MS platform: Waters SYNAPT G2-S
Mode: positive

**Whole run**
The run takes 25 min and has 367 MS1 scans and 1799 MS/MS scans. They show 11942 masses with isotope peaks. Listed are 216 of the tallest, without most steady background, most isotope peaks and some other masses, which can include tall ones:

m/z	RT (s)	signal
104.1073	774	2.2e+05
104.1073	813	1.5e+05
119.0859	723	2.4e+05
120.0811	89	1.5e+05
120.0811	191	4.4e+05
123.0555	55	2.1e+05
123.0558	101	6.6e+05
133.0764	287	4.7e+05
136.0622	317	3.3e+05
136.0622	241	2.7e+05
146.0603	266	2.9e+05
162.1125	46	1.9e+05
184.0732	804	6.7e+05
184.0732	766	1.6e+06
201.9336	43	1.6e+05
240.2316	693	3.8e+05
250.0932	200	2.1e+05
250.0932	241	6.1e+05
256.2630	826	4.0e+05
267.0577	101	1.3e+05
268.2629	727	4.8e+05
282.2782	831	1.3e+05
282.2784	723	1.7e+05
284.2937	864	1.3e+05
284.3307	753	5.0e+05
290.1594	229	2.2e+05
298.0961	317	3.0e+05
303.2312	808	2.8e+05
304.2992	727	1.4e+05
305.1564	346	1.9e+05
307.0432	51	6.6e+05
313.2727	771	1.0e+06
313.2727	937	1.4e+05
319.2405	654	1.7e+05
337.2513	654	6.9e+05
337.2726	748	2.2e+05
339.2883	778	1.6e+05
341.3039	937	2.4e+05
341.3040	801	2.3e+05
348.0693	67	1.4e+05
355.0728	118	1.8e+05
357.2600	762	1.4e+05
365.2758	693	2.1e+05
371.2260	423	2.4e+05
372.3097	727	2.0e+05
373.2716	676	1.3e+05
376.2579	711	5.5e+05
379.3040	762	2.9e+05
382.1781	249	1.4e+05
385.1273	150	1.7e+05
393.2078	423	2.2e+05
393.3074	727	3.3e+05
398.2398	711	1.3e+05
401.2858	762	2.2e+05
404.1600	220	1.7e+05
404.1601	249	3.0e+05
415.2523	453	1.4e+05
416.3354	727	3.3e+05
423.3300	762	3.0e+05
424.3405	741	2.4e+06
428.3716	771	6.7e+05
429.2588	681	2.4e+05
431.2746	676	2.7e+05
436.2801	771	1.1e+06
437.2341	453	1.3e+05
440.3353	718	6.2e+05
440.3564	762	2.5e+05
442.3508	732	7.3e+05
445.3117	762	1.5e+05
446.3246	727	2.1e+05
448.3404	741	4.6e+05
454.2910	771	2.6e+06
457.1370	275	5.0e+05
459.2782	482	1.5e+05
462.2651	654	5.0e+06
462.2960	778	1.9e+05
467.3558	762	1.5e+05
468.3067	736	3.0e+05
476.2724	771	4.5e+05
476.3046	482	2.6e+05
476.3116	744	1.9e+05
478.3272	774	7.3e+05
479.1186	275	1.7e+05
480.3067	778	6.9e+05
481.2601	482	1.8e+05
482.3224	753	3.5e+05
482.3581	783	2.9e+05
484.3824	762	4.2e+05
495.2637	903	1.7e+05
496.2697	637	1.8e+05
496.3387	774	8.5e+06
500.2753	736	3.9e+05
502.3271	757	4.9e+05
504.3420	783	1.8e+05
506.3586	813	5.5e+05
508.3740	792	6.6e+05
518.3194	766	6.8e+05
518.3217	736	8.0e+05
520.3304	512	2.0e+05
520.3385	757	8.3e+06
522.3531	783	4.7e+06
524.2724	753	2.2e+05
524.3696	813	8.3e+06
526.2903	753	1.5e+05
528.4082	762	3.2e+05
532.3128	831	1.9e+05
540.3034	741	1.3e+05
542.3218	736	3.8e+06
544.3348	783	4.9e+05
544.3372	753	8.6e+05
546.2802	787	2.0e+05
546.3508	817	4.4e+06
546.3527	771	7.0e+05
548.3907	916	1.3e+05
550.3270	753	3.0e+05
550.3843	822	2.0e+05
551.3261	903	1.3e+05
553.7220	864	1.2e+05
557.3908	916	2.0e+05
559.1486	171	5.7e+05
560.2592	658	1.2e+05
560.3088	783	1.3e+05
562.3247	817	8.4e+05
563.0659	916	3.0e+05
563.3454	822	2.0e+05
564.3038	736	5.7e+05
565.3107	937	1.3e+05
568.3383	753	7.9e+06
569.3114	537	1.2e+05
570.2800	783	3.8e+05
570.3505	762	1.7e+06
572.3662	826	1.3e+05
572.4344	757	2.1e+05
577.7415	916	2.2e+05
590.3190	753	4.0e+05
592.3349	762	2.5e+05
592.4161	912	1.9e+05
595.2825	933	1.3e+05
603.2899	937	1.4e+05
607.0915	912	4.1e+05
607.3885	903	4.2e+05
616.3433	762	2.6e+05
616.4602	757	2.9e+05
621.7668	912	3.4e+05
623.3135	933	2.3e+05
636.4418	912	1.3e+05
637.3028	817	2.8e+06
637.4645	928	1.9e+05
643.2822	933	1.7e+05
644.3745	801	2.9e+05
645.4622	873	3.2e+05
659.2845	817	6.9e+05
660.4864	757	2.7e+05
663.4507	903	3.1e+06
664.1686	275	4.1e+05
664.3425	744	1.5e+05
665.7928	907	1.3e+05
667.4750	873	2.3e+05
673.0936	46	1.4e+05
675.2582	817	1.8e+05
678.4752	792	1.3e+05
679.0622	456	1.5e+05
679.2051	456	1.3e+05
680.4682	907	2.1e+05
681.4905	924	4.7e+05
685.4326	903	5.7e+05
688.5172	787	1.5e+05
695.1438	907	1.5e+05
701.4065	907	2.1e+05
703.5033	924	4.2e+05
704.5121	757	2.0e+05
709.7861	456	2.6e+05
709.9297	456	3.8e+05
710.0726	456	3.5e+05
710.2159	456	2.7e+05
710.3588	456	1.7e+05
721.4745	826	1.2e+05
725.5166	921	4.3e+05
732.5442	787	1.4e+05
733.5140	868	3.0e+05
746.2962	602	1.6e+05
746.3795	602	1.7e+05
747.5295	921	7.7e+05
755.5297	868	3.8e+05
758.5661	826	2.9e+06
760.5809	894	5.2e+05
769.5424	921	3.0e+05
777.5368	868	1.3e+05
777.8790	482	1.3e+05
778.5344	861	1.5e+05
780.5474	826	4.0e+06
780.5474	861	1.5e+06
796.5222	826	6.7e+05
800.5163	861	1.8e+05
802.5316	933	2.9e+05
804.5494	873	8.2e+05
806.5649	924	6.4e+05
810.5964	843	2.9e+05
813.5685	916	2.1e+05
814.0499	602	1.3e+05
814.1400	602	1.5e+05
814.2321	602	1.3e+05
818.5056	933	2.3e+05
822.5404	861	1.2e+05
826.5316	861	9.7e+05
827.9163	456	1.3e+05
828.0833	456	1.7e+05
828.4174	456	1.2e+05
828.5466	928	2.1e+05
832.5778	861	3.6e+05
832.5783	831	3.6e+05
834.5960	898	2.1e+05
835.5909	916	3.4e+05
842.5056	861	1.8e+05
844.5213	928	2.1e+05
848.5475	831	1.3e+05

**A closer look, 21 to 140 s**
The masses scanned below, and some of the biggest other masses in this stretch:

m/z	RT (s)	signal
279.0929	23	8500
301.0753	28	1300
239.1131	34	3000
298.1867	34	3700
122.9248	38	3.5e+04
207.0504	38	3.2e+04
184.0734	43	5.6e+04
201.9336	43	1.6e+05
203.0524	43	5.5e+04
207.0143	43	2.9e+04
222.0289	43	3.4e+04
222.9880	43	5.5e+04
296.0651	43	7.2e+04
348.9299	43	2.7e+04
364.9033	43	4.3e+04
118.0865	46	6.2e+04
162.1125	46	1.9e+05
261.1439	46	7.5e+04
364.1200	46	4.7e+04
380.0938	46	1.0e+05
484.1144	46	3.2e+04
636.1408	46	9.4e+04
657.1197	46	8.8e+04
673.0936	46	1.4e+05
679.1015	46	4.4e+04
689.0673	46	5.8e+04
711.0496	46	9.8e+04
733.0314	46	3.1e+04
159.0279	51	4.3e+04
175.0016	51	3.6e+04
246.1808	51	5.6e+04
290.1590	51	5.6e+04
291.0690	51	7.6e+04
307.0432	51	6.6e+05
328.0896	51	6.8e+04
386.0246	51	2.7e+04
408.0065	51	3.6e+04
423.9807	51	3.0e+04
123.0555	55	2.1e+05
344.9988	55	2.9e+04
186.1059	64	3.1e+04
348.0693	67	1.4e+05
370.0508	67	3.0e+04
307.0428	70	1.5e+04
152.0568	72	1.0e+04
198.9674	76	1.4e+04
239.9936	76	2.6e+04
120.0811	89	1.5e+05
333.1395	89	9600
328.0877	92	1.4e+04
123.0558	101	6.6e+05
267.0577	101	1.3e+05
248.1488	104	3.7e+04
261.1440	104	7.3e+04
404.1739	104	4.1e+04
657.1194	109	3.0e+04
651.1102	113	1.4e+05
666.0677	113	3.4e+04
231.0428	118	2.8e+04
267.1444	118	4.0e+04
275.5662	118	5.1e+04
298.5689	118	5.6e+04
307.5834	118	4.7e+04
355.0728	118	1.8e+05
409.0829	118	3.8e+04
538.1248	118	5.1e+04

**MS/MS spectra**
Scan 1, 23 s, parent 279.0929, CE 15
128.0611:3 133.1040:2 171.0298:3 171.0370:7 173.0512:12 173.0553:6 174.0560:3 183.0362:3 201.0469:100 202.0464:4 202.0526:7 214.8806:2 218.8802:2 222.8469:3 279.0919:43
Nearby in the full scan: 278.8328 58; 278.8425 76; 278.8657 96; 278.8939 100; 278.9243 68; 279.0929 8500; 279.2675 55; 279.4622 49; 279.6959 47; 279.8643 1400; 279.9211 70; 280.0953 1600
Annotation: Likely Triphenylphosphine oxide, O=P(c1ccccc1)(c1ccccc1)c1ccccc1 (C18H15OP, [M+H]+). Likely class: Benzene and substituted derivatives.
Possible structures for C18H15OP [M+H]+ (probability):
- Triphenylphosphine oxide, O=P(c1ccccc1)(c1ccccc1)c1ccccc1: 0.72
- other: 0.28
Peak assignments:
- 201.0469 = C12H10OP+ (piece *P(=O)(c1ccccc1)c1ccccc1)
- 279.0919 = C18H16OP+ (precursor)

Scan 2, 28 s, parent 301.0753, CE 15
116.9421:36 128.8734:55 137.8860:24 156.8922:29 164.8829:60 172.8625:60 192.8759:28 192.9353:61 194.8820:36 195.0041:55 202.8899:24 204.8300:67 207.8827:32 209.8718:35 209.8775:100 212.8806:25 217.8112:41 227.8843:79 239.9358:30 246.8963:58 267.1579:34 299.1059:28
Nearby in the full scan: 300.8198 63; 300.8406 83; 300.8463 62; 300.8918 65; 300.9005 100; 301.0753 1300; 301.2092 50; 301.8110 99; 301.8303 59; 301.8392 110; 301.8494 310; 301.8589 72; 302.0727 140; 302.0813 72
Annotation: Tentative composition C18H15NaOP+. Another ion of the same compound would help confirm this. Much of the strong signal is not assigned to this ion.

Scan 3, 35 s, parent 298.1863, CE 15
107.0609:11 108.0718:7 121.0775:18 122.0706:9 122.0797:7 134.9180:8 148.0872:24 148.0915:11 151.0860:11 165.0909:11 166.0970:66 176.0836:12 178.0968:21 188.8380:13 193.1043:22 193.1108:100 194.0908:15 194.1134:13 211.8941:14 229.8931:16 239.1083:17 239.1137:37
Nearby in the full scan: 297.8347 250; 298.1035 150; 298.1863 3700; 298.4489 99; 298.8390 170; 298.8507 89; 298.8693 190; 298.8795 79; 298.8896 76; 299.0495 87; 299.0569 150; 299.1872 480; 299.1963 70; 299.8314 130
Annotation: Tentative composition C13H24N5O3+.
Possible structures for C13H24N5O3 [M]+ (probability):
- Diphthamide, C[N+](C)(C)C(CCc1nc(CC(N)C(=O)O)c[nH]1)C(N)=O: 0.44
- other: 0.56
Peak assignments:
- 107.0609 = C6H7N2+ loss of C7H17N3O3
- 121.0775 = C7H9N2+ loss of C6H15N3O3
- 122.0706 = C6H8N3+ loss of C7H16N2O3
- 148.0872 = C8H10N3+ loss of C5H14N2O3
- 165.0909 = C10H13O2+ loss of C3H11N5O
- 166.0970 = C8H12N3O+ loss of C5H12N2O2
- 178.0968 = C9H12N3O+ loss of C4H12N2O2
- 193.1108 = C11H15NO2+•
- 239.1137 = C10H15N4O3+ loss of C3H9N

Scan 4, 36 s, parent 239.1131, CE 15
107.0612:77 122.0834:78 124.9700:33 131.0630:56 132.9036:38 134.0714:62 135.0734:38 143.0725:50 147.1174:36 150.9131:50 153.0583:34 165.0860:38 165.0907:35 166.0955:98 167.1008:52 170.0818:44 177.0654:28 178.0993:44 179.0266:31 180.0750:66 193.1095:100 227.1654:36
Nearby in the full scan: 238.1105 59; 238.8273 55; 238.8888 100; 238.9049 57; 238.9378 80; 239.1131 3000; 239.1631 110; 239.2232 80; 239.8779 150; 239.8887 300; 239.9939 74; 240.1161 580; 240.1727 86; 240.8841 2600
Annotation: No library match. No formula scored well. Losses from the precursor: CH2O2 to 193.1095.

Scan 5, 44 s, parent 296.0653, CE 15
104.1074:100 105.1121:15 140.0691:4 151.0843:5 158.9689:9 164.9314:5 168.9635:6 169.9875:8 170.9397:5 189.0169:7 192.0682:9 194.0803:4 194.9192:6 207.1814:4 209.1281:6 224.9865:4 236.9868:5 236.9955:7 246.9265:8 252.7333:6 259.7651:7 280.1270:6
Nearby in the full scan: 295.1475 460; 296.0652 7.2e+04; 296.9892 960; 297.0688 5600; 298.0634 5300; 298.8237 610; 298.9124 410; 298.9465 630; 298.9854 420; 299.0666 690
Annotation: Likely Glycero-3-phosphocholine, C[N+](C)(C)CCOP(=O)([O-])OCC(O)CO (C8H20NO6P, [M+K]+). A better scan would help confirm this.
Possible structures for C8H20NO6P [M+K]+ (probability):
- Glycero-3-phosphocholine, C[N+](C)(C)CCOP(=O)([O-])OCC(O)CO: 0.80
- other: 0.20
Peak assignments:
- 104.1074 = C5H14NO+ choline

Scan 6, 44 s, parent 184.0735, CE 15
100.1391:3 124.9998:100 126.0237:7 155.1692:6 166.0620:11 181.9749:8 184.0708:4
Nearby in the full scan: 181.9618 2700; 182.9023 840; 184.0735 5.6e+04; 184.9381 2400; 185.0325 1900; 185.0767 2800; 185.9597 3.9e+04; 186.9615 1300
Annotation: Tentative composition C5H15NO4P+.
Peak assignments:
- 124.9998 = C2H6O4P+ loss of C3H9N
- 166.0620 = C5H13NO3P+ loss of H2O

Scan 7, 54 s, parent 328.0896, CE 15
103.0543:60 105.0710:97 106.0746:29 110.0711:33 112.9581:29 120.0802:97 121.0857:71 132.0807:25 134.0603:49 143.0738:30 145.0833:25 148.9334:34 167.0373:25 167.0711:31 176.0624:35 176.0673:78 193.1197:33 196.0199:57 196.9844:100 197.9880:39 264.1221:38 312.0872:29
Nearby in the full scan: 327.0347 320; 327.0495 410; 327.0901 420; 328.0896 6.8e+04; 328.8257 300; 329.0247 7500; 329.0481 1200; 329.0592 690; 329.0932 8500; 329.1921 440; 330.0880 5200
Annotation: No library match. Candidate ion formulas, none certain: C9H19N3O8P+, score 0.31. Small ions: 132.0807 C9H10N+, 121.0857 C5H13O3+, 110.0711 C5H8N3+, 105.0710 C8H9+, 103.0543 C8H7+. Commonly read as 110.0711 (histidine immonium), though other structures fit.

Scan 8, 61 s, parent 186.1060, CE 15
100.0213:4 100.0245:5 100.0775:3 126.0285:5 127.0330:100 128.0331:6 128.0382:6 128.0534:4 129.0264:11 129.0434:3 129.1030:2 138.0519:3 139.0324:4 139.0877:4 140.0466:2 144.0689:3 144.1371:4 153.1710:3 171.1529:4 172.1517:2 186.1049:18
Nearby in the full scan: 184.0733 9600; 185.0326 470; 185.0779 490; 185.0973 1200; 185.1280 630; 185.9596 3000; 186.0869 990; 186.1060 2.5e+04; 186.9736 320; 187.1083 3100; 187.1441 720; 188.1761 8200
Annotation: Tentative composition C8H16N3S+. The call may need more than this one scan.
Peak assignments:
- 100.0213 = C4H6NS+ loss of C4H10N2
- 127.0330 = C5H7N2S+ loss of C3H9N
- 186.1049 = C8H16N3S+ (precursor)

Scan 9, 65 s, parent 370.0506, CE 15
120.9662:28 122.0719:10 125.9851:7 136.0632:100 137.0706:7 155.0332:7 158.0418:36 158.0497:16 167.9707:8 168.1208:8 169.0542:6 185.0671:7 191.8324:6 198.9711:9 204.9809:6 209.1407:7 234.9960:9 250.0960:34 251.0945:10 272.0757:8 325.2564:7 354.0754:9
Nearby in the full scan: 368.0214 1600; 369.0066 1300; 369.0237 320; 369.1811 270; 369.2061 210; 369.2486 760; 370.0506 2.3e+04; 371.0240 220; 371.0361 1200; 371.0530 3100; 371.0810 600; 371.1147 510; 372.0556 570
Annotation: Tentative composition C10H14N5NaO7P+.
Peak assignments:
- 122.0719 = C6H8N3+
- 137.0706 = C7H9N2O+
- 167.9707 = C2H3NO6P+
- 272.0757 = C10H11N5NaO3+ loss of H3PO4

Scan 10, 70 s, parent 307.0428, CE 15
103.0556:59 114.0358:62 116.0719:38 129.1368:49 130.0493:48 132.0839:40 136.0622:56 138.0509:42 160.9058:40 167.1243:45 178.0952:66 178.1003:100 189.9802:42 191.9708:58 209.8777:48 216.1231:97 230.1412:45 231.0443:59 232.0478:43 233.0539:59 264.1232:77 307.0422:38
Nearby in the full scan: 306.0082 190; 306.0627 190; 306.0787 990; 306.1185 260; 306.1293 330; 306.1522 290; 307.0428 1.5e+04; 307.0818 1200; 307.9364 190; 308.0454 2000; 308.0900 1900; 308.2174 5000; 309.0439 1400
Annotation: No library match. No formula scored well. Small ions: 103.0556 C8H7+.

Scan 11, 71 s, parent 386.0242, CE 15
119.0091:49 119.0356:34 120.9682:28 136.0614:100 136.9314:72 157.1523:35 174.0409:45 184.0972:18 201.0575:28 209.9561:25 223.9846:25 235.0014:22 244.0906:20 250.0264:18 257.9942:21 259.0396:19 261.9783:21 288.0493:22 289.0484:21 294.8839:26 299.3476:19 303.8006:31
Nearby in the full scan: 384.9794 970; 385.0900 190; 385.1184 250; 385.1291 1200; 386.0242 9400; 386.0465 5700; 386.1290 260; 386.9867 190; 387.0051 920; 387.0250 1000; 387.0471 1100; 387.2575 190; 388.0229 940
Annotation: Tentative composition C10H14KN5O7P+. Another ion of the same compound would help confirm this.

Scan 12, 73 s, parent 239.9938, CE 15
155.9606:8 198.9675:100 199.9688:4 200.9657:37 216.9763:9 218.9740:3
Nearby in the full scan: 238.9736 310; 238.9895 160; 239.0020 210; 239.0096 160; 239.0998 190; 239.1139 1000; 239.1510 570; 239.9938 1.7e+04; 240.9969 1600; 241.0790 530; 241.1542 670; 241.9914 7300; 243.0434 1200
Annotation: Likely inorganic or metal-containing ion.

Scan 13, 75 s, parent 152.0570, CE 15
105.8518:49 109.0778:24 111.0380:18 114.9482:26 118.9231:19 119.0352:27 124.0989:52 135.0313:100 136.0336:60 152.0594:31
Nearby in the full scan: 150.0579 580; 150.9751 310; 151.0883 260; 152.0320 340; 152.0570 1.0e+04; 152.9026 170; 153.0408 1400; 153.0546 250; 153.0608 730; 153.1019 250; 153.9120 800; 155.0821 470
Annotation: Ion formula C5H6N5O+; adduct and structure open. A better scan would help confirm this. Much of the strong signal is not assigned to this ion.

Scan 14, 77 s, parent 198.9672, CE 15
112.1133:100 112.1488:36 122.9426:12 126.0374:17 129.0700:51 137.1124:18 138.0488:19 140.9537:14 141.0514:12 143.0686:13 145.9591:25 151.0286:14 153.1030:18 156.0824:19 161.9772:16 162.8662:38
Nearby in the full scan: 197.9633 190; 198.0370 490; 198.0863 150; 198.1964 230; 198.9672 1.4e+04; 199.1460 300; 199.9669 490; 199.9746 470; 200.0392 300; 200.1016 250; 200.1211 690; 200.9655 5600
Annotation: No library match. No formula scored well.

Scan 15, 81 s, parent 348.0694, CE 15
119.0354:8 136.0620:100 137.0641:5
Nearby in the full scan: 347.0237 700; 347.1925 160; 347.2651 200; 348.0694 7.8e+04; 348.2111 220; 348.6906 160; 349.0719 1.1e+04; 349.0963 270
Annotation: Likely adenosine 5'-monophosphate, Nc1ncnc2c1ncn2C1OC(COP(=O)(O)O)C(O)C1O or a close isomer (C10H14N5O7P, [M+H]+).
Possible structures for C10H14N5O7P [M+H]+ (probability):
- adenosine 5'-monophosphate, Nc1ncnc2c1ncn2C1OC(COP(=O)(O)O)C(O)C1O: 0.29
- 3'-AMP, Nc1ncnc2c1ncn2C1OC(CO)C(OP(=O)(O)O)C1O: 0.05
- 2'-Adenylic acid, Nc1ncnc2c1ncn2C1OC(CO)C(O)C1OP(=O)(O)O: 0.04
- other: 0.62

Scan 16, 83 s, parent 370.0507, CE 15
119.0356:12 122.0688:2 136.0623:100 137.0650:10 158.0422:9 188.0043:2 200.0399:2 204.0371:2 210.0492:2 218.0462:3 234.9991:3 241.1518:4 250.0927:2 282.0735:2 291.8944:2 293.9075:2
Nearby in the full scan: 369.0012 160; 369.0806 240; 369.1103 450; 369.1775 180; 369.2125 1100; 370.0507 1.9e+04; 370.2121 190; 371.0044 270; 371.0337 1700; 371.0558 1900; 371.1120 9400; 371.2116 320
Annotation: Elutes with scan 15, and the two masses fit one molecule, C10H14N5O7P, as [M+H]+ there and [M+Na]+ here. So this ion is probably C10H14N5NaO7P+.
Peak assignments:
- 136.0623 = C5H6N5+

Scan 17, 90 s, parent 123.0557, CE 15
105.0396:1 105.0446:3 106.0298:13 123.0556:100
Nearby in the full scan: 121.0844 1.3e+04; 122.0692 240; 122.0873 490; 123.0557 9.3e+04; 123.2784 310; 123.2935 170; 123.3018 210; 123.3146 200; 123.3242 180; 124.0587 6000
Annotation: Likely formula C6H6N2O ([M+H]+, ion C6H7N2O+). A better scan would help confirm this.
Peak assignments:
- 105.0446 = C6H5N2+ loss of H2O
- 106.0298 = C6H4NO+ loss of NH3
- 123.0556 = C6H7N2O+ (precursor)

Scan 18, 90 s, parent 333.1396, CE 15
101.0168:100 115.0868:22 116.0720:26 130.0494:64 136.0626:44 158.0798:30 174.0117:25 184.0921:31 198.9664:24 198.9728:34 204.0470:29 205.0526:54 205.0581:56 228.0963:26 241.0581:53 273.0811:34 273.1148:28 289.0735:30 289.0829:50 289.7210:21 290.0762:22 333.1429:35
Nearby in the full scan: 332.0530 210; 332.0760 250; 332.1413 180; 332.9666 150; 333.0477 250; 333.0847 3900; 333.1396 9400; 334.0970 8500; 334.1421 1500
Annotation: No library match. No formula scored well. Small ions: 116.0720 C5H10NO2+, 115.0868 C5H11N2O+.

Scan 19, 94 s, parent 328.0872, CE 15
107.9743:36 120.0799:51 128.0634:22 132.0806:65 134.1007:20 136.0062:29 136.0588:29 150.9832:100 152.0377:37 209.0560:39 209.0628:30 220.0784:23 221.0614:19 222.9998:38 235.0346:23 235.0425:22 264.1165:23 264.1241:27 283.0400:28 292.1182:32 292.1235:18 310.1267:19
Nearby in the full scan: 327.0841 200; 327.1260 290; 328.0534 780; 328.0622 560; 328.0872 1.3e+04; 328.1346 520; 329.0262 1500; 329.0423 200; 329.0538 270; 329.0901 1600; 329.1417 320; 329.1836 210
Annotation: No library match. No formula scored well.

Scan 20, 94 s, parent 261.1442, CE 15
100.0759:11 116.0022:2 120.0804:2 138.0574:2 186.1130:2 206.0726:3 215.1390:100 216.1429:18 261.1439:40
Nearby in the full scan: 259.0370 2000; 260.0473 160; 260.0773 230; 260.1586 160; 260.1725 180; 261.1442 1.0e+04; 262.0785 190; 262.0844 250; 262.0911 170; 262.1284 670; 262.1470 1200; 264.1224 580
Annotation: Likely formula C11H20N2O5 ([M+H]+, ion C11H21N2O5+). Likely class: Carboxylic acids and derivatives.
Peak assignments:
- 100.0759 = C5H10NO+ loss of C6H11NO4
- 215.1390 = C10H19N2O3+ loss of CH2O2
- 261.1439 = C11H21N2O5+ (precursor)

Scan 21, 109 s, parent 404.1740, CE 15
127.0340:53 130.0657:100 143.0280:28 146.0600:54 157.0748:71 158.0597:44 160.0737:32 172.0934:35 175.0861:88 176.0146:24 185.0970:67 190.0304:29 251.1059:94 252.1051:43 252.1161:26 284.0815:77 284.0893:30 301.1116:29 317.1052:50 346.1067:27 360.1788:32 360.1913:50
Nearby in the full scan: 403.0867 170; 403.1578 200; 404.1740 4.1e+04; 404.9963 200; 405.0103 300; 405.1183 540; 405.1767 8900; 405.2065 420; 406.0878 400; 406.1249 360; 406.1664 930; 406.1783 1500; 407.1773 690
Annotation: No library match. No formula scored well. Small ions: 130.0657 C9H8N+. Commonly read as 130.0657 (indole methylene), though other structures fit.

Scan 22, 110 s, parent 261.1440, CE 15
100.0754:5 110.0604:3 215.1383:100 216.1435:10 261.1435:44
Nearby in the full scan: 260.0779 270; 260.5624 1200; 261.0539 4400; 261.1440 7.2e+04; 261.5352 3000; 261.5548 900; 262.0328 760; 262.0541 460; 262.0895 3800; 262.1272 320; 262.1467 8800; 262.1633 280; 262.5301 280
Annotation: Likely formula C11H20N2O5 ([M+H]+, ion C11H21N2O5+). Likely class: Carboxylic acids and derivatives.
Peak assignments:
- 100.0754 = C5H10NO+ loss of C6H11NO4
- 215.1383 = C10H19N2O3+ loss of CH2O2
- 261.1435 = C11H21N2O5+ (precursor)

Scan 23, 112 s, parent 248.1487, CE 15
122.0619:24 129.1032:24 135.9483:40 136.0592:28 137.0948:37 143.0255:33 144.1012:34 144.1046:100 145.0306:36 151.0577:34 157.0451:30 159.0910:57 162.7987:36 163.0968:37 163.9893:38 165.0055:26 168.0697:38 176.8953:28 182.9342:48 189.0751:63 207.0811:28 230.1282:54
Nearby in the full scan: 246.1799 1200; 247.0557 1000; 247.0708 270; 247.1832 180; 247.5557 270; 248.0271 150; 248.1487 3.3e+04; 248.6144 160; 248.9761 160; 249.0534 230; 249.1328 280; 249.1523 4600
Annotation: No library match. No formula scored well. Small ions: 129.1032 C6H13N2O+.

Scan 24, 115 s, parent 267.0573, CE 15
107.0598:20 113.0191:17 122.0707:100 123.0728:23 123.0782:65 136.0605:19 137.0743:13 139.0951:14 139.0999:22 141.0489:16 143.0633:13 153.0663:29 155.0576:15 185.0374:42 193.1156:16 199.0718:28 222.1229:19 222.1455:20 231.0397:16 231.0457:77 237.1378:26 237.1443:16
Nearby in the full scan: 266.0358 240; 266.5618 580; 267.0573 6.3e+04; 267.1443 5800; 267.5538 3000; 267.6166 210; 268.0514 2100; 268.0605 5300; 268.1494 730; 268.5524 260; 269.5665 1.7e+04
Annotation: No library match. No formula scored well.

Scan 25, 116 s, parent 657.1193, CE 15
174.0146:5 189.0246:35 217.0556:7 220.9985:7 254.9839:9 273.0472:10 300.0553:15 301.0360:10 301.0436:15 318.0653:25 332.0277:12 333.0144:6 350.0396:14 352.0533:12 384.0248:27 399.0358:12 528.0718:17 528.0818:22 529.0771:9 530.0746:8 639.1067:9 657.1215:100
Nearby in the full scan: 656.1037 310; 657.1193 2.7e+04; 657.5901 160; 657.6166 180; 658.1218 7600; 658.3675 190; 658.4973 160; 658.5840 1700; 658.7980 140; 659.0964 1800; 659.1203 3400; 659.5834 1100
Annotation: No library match. No formula scored well. Losses from the precursor: C5H7NO3 to 528.0818, C12H20O10 to 333.0144.

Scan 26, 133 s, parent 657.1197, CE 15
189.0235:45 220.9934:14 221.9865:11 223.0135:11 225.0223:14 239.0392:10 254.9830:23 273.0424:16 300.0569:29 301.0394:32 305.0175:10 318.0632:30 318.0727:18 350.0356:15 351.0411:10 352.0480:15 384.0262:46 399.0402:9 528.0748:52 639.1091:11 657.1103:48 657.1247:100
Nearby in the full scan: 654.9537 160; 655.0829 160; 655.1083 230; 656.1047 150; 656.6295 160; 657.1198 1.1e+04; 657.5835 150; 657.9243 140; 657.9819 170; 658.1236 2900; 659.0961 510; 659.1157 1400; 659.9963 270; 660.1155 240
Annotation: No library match. No formula scored well.

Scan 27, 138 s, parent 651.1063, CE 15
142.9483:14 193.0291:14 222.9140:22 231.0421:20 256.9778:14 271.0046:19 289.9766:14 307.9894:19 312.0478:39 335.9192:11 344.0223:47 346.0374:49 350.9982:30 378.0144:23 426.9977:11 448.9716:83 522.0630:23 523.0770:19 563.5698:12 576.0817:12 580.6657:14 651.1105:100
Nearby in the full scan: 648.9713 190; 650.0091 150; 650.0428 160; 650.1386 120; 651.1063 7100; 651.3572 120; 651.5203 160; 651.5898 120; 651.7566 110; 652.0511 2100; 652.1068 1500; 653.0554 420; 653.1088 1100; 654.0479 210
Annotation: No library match. No formula scored well. Losses from the precursor: C2H5NO2 to 576.0817.

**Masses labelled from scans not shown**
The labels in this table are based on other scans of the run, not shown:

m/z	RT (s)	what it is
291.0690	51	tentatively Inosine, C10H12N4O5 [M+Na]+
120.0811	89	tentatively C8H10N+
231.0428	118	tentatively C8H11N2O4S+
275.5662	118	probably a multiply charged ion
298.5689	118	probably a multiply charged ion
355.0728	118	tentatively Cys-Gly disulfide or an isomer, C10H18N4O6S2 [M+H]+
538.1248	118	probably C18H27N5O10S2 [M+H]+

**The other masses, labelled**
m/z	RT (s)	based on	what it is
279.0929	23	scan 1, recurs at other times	likely Triphenylphosphine oxide, C18H15OP [M+H]+, usually a lab contaminant (perhaps background, or a peak's tail)
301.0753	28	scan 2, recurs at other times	tentatively C18H15NaOP+ (the spectrum may be mixed) (perhaps background, or a peak's tail)
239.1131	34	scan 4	not assigned
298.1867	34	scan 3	tentatively C13H24N5O3+
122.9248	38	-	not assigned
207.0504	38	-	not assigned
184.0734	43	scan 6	tentatively C5H15NO4P+
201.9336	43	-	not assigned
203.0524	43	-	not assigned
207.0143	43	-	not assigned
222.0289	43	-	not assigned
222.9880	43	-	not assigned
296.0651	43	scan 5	likely Glycero-3-phosphocholine, C8H20NO6P [M+K]+
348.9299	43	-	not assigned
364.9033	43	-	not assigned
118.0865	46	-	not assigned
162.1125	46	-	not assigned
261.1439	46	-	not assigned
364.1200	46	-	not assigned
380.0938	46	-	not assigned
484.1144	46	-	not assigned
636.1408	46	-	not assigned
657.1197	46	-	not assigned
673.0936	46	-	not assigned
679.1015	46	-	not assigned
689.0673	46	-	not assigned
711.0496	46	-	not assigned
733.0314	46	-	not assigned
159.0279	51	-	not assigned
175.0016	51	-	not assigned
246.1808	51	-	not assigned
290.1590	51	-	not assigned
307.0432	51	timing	probably [M+K]+ of the molecule that gives 291.0690 (tentatively Inosine)
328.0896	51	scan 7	not assigned
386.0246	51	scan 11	tentatively C10H14KN5O7P+
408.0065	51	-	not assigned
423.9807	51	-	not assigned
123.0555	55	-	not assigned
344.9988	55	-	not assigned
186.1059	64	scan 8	tentatively C8H16N3S+
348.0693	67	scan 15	likely adenosine 5'-monophosphate or an isomer, C10H14N5O7P [M+H]+
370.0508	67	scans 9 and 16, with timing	probably [M+Na]+ of the molecule that gives 348.0693 (likely adenosine 5'-monophosphate or an isomer)
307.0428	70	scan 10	not assigned
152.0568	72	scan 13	probably C5H6N5O+ (the spectrum may be mixed)
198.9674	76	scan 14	not assigned
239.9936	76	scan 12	probably an inorganic or metal-containing ion
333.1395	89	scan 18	not assigned
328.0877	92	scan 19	not assigned
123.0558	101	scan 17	probably C6H6N2O [M+H]+
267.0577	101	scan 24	not assigned
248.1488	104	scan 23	not assigned
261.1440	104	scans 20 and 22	probably C11H20N2O5 [M+H]+
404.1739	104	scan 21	not assigned
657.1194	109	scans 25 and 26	not assigned
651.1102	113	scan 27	not assigned
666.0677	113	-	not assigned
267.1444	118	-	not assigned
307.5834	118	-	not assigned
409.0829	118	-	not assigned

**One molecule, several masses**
- At 51 s, 2 masses probably come from one molecule, tentatively Inosine (C10H12N4O5): 291.0690 [M+Na]+ and 307.0432 [M+K]+.
- At 67 s, 2 masses probably come from one molecule, likely adenosine 5'-monophosphate or an isomer (C10H14N5O7P): 348.0693 [M+H]+ and 370.0508 [M+Na]+.